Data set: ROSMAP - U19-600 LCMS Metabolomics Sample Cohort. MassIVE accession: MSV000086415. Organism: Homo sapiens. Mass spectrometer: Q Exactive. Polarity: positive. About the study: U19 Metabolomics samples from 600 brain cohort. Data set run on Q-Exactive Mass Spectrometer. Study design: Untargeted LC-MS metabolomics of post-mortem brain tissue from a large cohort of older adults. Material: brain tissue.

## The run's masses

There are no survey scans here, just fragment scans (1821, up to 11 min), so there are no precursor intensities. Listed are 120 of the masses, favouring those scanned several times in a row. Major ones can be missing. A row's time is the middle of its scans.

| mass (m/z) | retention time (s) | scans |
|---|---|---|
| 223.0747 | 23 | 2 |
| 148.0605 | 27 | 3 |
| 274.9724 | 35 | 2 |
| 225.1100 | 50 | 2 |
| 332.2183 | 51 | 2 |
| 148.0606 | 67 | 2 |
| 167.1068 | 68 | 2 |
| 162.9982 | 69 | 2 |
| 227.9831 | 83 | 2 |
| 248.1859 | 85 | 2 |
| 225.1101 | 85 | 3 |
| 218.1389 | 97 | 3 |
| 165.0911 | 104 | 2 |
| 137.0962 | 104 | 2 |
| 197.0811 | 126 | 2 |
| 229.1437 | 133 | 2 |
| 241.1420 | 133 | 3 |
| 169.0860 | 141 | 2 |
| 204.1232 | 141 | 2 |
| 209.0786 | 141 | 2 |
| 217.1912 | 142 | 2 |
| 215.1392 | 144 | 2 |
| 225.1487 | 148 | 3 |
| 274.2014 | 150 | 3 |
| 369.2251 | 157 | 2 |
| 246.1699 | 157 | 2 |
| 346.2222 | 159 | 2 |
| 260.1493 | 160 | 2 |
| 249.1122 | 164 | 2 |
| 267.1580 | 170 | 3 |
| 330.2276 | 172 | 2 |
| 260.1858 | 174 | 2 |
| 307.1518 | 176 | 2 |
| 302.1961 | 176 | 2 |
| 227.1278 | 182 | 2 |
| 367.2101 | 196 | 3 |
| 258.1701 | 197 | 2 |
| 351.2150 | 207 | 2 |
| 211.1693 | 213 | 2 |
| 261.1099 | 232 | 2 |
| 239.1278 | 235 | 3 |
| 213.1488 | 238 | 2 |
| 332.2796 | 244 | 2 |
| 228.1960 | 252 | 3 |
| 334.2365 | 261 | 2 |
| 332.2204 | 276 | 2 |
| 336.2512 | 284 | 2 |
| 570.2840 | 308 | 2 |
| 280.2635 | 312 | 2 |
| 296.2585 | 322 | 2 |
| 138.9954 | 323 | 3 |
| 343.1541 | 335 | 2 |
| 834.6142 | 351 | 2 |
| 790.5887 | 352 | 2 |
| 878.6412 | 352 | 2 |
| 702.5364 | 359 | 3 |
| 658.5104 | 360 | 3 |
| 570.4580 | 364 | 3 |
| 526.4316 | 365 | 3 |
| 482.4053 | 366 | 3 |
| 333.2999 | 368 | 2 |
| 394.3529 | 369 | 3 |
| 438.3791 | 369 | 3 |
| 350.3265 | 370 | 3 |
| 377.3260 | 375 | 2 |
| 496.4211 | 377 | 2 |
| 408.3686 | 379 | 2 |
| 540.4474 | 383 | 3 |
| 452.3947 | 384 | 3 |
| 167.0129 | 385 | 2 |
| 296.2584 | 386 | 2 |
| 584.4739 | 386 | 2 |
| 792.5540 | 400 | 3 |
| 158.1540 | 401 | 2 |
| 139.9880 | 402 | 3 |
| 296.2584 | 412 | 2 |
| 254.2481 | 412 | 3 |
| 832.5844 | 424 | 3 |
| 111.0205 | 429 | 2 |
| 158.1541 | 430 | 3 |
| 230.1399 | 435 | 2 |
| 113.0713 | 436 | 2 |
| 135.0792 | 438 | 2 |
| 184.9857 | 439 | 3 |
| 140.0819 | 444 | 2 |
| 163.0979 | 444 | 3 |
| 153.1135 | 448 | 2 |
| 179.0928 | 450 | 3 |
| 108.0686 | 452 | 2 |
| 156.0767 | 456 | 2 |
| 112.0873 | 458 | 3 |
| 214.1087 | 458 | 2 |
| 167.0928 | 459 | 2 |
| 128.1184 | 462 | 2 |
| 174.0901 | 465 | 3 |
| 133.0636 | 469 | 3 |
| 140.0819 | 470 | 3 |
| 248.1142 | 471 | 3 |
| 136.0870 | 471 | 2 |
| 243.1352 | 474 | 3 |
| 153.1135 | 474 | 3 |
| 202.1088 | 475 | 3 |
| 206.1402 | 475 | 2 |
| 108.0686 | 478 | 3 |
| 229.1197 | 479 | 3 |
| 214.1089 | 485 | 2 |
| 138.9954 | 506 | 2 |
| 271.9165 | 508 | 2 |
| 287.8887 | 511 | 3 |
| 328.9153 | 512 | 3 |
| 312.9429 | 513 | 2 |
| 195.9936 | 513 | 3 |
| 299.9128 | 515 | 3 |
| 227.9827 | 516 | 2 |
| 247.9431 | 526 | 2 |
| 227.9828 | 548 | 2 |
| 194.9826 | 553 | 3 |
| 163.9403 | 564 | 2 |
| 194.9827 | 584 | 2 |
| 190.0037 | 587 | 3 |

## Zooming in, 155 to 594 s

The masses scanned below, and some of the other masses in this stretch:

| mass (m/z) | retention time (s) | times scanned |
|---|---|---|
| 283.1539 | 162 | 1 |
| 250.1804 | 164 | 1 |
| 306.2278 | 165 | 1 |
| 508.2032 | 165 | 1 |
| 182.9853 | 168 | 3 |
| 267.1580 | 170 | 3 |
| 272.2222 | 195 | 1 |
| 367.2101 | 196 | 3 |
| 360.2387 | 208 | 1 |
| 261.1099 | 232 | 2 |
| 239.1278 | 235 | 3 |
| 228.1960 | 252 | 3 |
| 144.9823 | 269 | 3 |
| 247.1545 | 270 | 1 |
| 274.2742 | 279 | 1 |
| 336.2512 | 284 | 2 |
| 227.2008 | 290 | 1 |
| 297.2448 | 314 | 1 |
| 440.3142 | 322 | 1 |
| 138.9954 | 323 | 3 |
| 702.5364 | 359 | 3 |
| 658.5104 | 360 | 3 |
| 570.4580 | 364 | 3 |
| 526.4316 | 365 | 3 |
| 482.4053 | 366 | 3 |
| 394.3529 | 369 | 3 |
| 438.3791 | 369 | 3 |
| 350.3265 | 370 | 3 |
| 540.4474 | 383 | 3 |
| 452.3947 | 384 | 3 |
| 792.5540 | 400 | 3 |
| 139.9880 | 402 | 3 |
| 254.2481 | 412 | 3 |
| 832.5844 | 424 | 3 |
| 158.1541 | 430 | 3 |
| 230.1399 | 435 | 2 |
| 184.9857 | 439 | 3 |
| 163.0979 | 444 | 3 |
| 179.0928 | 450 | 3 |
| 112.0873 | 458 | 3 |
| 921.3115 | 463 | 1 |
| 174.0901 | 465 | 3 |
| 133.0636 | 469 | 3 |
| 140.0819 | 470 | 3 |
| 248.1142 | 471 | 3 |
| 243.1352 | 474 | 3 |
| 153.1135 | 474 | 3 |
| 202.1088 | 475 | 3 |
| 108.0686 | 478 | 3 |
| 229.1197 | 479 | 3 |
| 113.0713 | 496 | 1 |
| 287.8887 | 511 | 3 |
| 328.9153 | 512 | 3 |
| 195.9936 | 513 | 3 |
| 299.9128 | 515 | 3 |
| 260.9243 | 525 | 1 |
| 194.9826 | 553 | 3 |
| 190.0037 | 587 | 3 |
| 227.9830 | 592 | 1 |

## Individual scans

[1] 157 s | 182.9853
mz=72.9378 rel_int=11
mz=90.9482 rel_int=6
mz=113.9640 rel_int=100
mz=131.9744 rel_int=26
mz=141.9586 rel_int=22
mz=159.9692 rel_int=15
Likely inorganic or metal-containing ion.

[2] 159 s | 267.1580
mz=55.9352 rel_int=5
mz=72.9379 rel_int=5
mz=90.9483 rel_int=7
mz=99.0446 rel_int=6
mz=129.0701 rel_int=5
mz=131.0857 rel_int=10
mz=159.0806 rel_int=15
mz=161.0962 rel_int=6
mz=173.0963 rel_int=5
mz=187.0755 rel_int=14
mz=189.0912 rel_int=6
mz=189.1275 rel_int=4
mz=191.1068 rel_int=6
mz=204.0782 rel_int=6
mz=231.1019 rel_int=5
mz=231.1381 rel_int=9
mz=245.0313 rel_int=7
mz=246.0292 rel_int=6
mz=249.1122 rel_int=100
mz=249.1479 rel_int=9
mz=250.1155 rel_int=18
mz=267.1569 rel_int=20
Low-mass fragments fit 161.0962 C11H13O+, 131.0857 C10H11+, 99.0446 C5H7O2+.

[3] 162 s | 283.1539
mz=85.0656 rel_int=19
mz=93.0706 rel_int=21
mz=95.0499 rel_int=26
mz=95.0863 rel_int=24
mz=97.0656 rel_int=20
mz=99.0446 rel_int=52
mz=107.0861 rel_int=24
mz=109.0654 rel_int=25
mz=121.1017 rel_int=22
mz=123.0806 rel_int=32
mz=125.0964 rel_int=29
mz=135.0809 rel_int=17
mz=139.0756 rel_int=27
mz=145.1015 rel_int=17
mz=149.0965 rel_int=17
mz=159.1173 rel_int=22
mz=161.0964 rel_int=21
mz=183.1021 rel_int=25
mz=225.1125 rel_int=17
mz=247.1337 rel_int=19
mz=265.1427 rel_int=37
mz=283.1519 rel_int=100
Losses from the precursor: H2O to 265.1427, 2 H2O to 247.1337, C6H10O5 to 121.1017. Low-mass fragments fit 159.1173 C12H15+, 149.0965 C10H13O+, 145.1015 C11H13+, 139.0756 C8H11O2+, 135.0809 C9H11O+, 125.0964 C8H13O+, 123.0806 C8H11O+, 121.1017 C9H13+, 109.0654 C7H9O+, 107.0861 C8H11+, 99.0446 C5H7O2+.

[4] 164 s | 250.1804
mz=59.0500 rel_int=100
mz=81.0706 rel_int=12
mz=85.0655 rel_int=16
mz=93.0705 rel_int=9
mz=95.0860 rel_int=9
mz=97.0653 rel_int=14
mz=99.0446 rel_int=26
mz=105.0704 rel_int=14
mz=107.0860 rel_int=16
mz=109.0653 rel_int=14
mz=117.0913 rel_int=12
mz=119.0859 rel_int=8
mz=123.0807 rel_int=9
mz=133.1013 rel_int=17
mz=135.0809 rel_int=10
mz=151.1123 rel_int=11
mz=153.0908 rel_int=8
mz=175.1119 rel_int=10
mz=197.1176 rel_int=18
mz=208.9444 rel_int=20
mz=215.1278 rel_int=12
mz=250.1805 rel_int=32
The ion is C15H24NO2+.
Assigned peaks:
- 250.1805 = C15H24NO2+ precursor
- 175.1119 = C12H15O+
- 153.0908 = C9H13O2+
- 151.1123 = C10H15O+
- 135.0809 = C9H11O+
- 133.1013 = C10H13+
- 123.0807 = C8H11O+
- 119.0859 = C9H11+
- 117.0913 = C6H13O2+
- 109.0653 = C7H9O+
- 107.0860 = C8H11+
- 105.0704 = C8H9+
- 99.0446 = C5H7O2+
- 97.0653 = C6H9O+
- 95.0860 = C7H11+
- 93.0705 = C7H9+
- 85.0655 = C5H9O+
- 81.0706 = C6H9+
- 59.0500 = C3H7O+

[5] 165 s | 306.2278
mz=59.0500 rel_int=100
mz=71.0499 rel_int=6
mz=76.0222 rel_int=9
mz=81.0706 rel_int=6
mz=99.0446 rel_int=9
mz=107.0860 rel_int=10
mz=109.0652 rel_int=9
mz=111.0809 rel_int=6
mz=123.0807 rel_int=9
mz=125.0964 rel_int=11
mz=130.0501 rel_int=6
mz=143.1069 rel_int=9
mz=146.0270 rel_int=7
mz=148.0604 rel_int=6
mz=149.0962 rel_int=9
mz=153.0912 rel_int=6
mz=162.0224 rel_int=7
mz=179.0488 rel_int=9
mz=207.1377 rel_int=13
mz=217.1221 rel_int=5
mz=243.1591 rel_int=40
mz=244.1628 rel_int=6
C15H32NO5+; most likely C15H28O5 as [M+NH4]+. No structure assigned.
Assigned peaks:
- 243.1591 = C13H23O4+
- 207.1377 = C13H19O2+
- 153.0912 = C9H13O2+
- 149.0962 = C10H13O+
- 143.1069 = C8H15O2+
- 125.0964 = C8H13O+
- 123.0807 = C8H11O+
- 111.0809 = C7H11O+
- 109.0652 = C7H9O+
- 107.0860 = C8H11+
- 99.0446 = C5H7O2+
- 81.0706 = C6H9+
- 71.0499 = C4H7O+
- 59.0500 = C3H7O+

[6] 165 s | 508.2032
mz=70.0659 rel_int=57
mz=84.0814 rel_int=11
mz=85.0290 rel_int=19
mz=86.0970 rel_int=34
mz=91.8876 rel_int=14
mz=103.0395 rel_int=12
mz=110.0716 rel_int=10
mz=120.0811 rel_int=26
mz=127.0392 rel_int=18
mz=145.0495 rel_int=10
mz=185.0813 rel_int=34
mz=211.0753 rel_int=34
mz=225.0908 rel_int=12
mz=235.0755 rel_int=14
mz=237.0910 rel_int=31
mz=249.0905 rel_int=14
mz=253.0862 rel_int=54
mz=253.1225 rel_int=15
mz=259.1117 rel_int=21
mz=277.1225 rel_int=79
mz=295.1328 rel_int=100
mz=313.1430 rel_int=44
The ion is C21H34NO13+.
Assigned peaks:
- 295.1328 = C19H19O3+
- 277.1225 = C19H17O2+
- 259.1117 = C19H15O+
- 253.1225 = C17H17O2+
- 253.0862 = C16H13O3+
- 237.0910 = C16H13O2+
- 235.0755 = C16H11O2+
- 225.0908 = C15H13O2+
- 211.0753 = C14H11O2+
- 185.0813 = C9H13O4+
- 145.0495 = C6H9O4+
- 127.0392 = C6H7O3+
- 103.0395 = C4H7O3+
- 85.0290 = C4H5O2+

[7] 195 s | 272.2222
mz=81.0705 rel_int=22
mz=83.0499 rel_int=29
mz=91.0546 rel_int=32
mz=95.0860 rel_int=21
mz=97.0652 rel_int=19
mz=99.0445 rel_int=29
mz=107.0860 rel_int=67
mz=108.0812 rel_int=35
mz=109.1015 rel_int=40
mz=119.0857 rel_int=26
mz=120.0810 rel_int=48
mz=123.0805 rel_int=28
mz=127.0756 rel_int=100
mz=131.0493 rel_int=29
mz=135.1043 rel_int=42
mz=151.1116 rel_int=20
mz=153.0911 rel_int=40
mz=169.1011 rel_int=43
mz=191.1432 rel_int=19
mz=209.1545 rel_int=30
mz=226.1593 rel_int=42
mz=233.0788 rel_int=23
The ion is C15H30NO3+.
Assigned peaks:
- 209.1545 = C13H21O2+
- 191.1432 = C13H19O+
- 127.0756 = C7H11O2+
- 123.0805 = C8H11O+
- 119.0857 = C9H11+
- 109.1015 = C8H13+
- 107.0860 = C8H11+
- 99.0445 = C5H7O2+
- 97.0652 = C6H9O+
- 95.0860 = C7H11+
- 91.0546 = C7H7+
- 83.0499 = C5H7O+
- 81.0705 = C6H9+

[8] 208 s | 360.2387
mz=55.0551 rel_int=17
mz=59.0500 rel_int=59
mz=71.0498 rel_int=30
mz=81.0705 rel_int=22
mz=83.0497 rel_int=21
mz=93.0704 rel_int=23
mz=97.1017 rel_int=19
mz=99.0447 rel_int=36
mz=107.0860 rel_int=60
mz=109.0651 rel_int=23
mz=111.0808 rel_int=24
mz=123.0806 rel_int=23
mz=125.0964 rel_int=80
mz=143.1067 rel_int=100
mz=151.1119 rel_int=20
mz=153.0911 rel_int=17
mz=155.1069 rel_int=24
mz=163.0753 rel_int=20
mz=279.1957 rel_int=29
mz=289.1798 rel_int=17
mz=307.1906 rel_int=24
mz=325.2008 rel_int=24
C18H34NO6+; most likely C18H30O6 as [M+NH4]+. No structure assigned.
Assigned peaks:
- 325.2008 = C18H29O5+
- 307.1906 = C18H27O4+
- 289.1798 = C18H25O3+
- 279.1957 = C17H27O3+
- 163.0753 = C10H11O2+
- 155.1069 = C9H15O2+
- 153.0911 = C9H13O2+
- 151.1119 = C10H15O+
- 143.1067 = C8H15O2+
- 125.0964 = C8H13O+
- 123.0806 = C8H11O+
- 111.0808 = C7H11O+
- 109.0651 = C7H9O+
- 107.0860 = C8H11+
- 99.0447 = C5H7O2+
- 97.1017 = C7H13+
- 93.0704 = C7H9+
- 83.0497 = C5H7O+
- 81.0705 = C6H9+
- 71.0498 = C4H7O+
- 59.0500 = C3H7O+
- 55.0551 = C4H7+

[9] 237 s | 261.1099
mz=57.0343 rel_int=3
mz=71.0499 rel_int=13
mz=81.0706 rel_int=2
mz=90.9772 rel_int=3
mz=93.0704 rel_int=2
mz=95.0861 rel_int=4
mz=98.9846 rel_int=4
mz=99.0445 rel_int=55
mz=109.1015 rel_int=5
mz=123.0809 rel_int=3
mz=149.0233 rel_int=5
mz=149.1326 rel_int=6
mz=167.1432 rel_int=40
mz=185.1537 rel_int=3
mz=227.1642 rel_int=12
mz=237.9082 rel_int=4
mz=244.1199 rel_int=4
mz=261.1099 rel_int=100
C13H18NaO4+; most likely C13H18O4 as [M+Na]+. No structure assigned. Likely class: Benzene and substituted derivatives. This ion alone may not settle the call.
Assigned peaks:
- 261.1099 = C13H18NaO4+ precursor
- 149.1326 = C11H17+
- 149.0233 = C8H5O3+
- 123.0809 = C8H11O+
- 109.1015 = C8H13+
- 99.0445 = C5H7O2+
- 95.0861 = C7H11+
- 93.0704 = C7H9+
- 81.0706 = C6H9+
- 71.0499 = C4H7O+
- 57.0343 = C3H5O+

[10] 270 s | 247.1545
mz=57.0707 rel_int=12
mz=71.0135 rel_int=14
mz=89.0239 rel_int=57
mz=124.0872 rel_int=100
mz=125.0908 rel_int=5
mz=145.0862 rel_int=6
The ion is C12H23O5+.

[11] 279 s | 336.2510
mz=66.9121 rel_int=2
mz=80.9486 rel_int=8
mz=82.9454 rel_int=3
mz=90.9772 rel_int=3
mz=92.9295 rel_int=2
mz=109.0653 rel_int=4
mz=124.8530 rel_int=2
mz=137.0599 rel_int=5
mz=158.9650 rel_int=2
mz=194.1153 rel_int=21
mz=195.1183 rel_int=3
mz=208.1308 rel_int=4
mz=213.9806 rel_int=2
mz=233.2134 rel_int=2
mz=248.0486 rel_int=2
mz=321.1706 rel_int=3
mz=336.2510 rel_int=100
The ion is C18H35NNaO3+. A better scan would help confirm this.
Assigned peaks:
- 336.2510 = C18H35NNaO3+ precursor
- 208.1308 = C10H19NNaO2+
- 194.1153 = C9H17NNaO2+
- 137.0599 = C8H9O2+
- 109.0653 = C7H9O+
Ranked candidates for C18H35NO3 [M+Na]+:
- 13% N-palmitoylglycine, CCCCCCCCCCCCCCCC(=O)NCC(=O)O
- 3% 2-(dodecanoylamino)-4-methylpentanoic acid, CCCCCCCCCCCC(=O)NC(CC(C)C)C(=O)O
- 3% GABA-C14:0, CCCCCCCCCCCCCC(=O)NCCCC(=O)O
- 81% something else

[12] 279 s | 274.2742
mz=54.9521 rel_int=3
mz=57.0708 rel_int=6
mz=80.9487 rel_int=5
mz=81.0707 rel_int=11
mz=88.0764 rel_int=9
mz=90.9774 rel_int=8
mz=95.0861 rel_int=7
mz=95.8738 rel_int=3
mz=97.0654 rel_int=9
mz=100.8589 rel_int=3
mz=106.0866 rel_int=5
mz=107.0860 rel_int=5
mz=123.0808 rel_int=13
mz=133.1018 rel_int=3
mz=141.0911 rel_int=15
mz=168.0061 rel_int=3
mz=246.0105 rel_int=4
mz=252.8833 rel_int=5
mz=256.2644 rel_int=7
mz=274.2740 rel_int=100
The ion is C16H36NO2+.

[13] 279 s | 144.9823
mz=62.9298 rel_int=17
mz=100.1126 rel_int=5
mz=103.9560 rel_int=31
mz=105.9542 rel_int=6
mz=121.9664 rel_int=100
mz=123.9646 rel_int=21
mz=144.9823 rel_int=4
Likely inorganic or metal-containing ion.

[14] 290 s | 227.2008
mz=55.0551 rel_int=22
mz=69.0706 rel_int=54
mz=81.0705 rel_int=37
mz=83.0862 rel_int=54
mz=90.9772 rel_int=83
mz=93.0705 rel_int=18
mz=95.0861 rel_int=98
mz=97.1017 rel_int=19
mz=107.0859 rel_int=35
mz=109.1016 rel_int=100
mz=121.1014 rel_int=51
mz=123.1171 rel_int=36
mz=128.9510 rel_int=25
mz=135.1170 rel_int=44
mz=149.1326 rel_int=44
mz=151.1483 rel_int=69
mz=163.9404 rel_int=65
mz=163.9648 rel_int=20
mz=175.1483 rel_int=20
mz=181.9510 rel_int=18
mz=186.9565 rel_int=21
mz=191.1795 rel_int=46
C14H27O2+; most likely C14H26O2 as [M+H]+. No structure assigned.
Assigned peaks:
- 191.1795 = C14H23+
- 175.1483 = C13H19+
- 151.1483 = C11H19+
- 149.1326 = C11H17+
- 123.1171 = C9H15+
- 121.1014 = C9H13+
- 109.1016 = C8H13+
- 107.0859 = C8H11+
- 97.1017 = C7H13+
- 95.0861 = C7H11+
- 93.0705 = C7H9+
- 83.0862 = C6H11+
- 81.0705 = C6H9+
- 69.0706 = C5H9+
- 55.0551 = C4H7+

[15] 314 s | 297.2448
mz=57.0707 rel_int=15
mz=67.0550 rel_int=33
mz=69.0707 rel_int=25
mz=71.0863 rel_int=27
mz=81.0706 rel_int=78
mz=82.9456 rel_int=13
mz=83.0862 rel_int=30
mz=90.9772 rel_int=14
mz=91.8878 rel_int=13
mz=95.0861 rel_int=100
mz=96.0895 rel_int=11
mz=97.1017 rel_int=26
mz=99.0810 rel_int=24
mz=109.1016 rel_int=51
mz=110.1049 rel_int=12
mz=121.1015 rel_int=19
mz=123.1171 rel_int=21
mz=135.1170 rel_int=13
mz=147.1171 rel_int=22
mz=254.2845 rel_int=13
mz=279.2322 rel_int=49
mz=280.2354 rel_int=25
Low-mass fragments fit 109.1016 C8H13+, 99.0810 C6H11O+, 97.1017 C7H13+, 95.0861 C7H11+, 83.0862 C6H11+.

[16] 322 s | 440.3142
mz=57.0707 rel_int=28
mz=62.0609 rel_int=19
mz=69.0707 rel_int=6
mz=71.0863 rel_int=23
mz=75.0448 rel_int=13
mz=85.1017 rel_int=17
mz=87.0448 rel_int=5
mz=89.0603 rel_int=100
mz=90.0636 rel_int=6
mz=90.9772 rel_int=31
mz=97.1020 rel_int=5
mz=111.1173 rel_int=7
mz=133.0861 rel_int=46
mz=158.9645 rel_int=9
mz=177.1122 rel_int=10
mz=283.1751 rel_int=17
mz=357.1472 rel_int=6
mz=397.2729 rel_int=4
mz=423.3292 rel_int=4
Low-mass fragments fit 133.0861 C6H13O3+, 111.1173 C8H15+, 89.0603 C4H9O2+, 85.1017 C6H13+. Often a marker: 133.0861 (polyethylene glycol unit), 89.0603 (polyethylene glycol unit); isomers are possible.

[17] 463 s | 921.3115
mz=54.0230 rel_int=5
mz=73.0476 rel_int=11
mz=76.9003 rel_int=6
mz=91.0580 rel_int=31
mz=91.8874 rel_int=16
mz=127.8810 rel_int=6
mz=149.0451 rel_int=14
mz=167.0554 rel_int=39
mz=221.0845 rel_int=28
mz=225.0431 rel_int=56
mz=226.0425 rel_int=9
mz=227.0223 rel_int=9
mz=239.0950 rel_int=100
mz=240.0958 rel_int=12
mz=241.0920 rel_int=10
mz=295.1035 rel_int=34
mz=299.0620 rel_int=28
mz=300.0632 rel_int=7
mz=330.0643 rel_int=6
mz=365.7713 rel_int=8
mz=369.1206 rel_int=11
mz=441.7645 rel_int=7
Likely siloxane background ion.

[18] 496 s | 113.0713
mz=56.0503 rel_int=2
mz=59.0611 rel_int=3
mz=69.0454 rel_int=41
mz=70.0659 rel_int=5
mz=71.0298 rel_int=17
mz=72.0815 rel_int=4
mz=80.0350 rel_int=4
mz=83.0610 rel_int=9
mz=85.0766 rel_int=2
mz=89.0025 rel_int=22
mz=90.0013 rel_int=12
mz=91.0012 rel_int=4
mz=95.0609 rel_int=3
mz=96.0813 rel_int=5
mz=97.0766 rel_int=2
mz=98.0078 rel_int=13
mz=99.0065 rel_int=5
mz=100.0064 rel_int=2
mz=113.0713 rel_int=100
C5H9N2O+; most likely C5H8N2O as [M+H]+. No structure assigned.

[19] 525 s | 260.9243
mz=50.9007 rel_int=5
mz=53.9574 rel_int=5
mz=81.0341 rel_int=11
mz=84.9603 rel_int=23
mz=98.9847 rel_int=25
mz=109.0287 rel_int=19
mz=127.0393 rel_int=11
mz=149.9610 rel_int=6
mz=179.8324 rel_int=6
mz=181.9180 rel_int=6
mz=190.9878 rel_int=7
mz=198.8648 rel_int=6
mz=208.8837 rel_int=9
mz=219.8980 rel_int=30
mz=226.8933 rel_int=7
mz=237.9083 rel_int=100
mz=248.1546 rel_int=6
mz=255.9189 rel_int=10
Likely inorganic or metal-containing ion.

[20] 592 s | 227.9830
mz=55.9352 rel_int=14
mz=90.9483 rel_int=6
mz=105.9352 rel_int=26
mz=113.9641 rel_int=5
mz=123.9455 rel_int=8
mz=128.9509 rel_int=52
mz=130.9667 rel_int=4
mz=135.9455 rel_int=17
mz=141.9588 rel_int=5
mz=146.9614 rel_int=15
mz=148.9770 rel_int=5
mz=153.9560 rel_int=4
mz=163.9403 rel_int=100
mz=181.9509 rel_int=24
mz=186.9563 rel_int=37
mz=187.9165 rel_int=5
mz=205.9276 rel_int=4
Likely inorganic or metal-containing ion.

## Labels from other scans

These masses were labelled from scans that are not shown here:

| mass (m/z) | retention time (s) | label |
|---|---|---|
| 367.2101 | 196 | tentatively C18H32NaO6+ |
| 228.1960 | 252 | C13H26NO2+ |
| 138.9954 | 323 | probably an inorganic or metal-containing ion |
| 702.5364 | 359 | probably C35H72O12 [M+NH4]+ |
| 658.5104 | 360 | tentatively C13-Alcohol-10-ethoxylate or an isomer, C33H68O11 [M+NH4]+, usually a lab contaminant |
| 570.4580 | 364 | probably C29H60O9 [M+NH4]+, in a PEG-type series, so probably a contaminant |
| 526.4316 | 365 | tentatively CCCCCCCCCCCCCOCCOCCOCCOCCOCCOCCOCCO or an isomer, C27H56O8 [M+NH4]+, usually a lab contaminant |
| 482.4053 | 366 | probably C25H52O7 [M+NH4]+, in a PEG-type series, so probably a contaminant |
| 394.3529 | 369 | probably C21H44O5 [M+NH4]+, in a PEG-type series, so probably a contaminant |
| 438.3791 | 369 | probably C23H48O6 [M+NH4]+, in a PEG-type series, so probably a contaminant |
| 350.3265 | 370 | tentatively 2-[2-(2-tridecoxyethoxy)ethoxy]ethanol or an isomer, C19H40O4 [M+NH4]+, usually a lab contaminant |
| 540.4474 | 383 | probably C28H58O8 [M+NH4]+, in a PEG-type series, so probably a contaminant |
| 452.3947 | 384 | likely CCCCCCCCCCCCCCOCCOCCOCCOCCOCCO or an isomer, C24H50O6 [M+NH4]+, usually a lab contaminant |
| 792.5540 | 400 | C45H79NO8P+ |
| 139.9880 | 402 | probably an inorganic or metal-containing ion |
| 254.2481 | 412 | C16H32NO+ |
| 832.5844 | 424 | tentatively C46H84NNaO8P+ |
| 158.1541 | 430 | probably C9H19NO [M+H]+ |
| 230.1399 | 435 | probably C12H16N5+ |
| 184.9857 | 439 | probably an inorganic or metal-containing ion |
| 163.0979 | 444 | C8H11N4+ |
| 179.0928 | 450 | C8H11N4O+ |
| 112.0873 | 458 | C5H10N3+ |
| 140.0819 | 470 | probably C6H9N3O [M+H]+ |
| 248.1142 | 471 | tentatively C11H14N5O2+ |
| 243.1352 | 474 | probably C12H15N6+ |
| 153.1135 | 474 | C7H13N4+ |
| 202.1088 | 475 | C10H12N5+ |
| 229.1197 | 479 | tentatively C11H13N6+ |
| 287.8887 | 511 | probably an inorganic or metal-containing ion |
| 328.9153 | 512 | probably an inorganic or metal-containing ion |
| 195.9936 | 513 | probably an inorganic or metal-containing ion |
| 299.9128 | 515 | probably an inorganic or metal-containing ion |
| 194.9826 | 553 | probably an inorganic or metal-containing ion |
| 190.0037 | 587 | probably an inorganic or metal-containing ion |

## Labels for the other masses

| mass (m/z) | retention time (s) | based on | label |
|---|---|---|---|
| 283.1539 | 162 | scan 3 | unknown |
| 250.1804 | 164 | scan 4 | C15H24NO2+ |
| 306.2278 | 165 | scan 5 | probably C15H28O5 [M+NH4]+ |
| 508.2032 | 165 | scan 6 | C21H34NO13+ |
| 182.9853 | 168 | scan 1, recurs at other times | probably an inorganic or metal-containing ion (perhaps background, or a peak's tail) |
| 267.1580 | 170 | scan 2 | unknown |
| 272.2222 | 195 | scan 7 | C15H30NO3+ |
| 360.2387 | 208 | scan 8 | probably C18H30O6 [M+NH4]+ |
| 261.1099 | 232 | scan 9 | probably C13H18O4 [M+Na]+ |
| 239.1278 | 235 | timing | probably [M+H]+ of the molecule that gives 261.1099 (C13H18O4) |
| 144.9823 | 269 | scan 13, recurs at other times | probably an inorganic or metal-containing ion (perhaps background, or a peak's tail) |
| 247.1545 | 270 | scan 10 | probably C12H23O5+ |
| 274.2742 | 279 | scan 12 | probably C16H36NO2+ |
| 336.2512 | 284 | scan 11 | probably C18H35NNaO3+ |
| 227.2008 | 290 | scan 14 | probably C14H26O2 [M+H]+ |
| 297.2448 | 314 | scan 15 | unknown |
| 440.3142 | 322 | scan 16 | unknown |
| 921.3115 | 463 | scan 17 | probably a siloxane background ion |
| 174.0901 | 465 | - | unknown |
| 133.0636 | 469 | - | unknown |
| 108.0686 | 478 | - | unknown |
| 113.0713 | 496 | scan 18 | probably C5H8N2O [M+H]+ |
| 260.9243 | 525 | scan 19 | probably an inorganic or metal-containing ion |
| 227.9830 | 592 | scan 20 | probably an inorganic or metal-containing ion |

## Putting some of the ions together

- At 232 s, 2 masses probably come from one molecule, C13H18O4: 261.1099 [M+Na]+ and 239.1278 [M+H]+.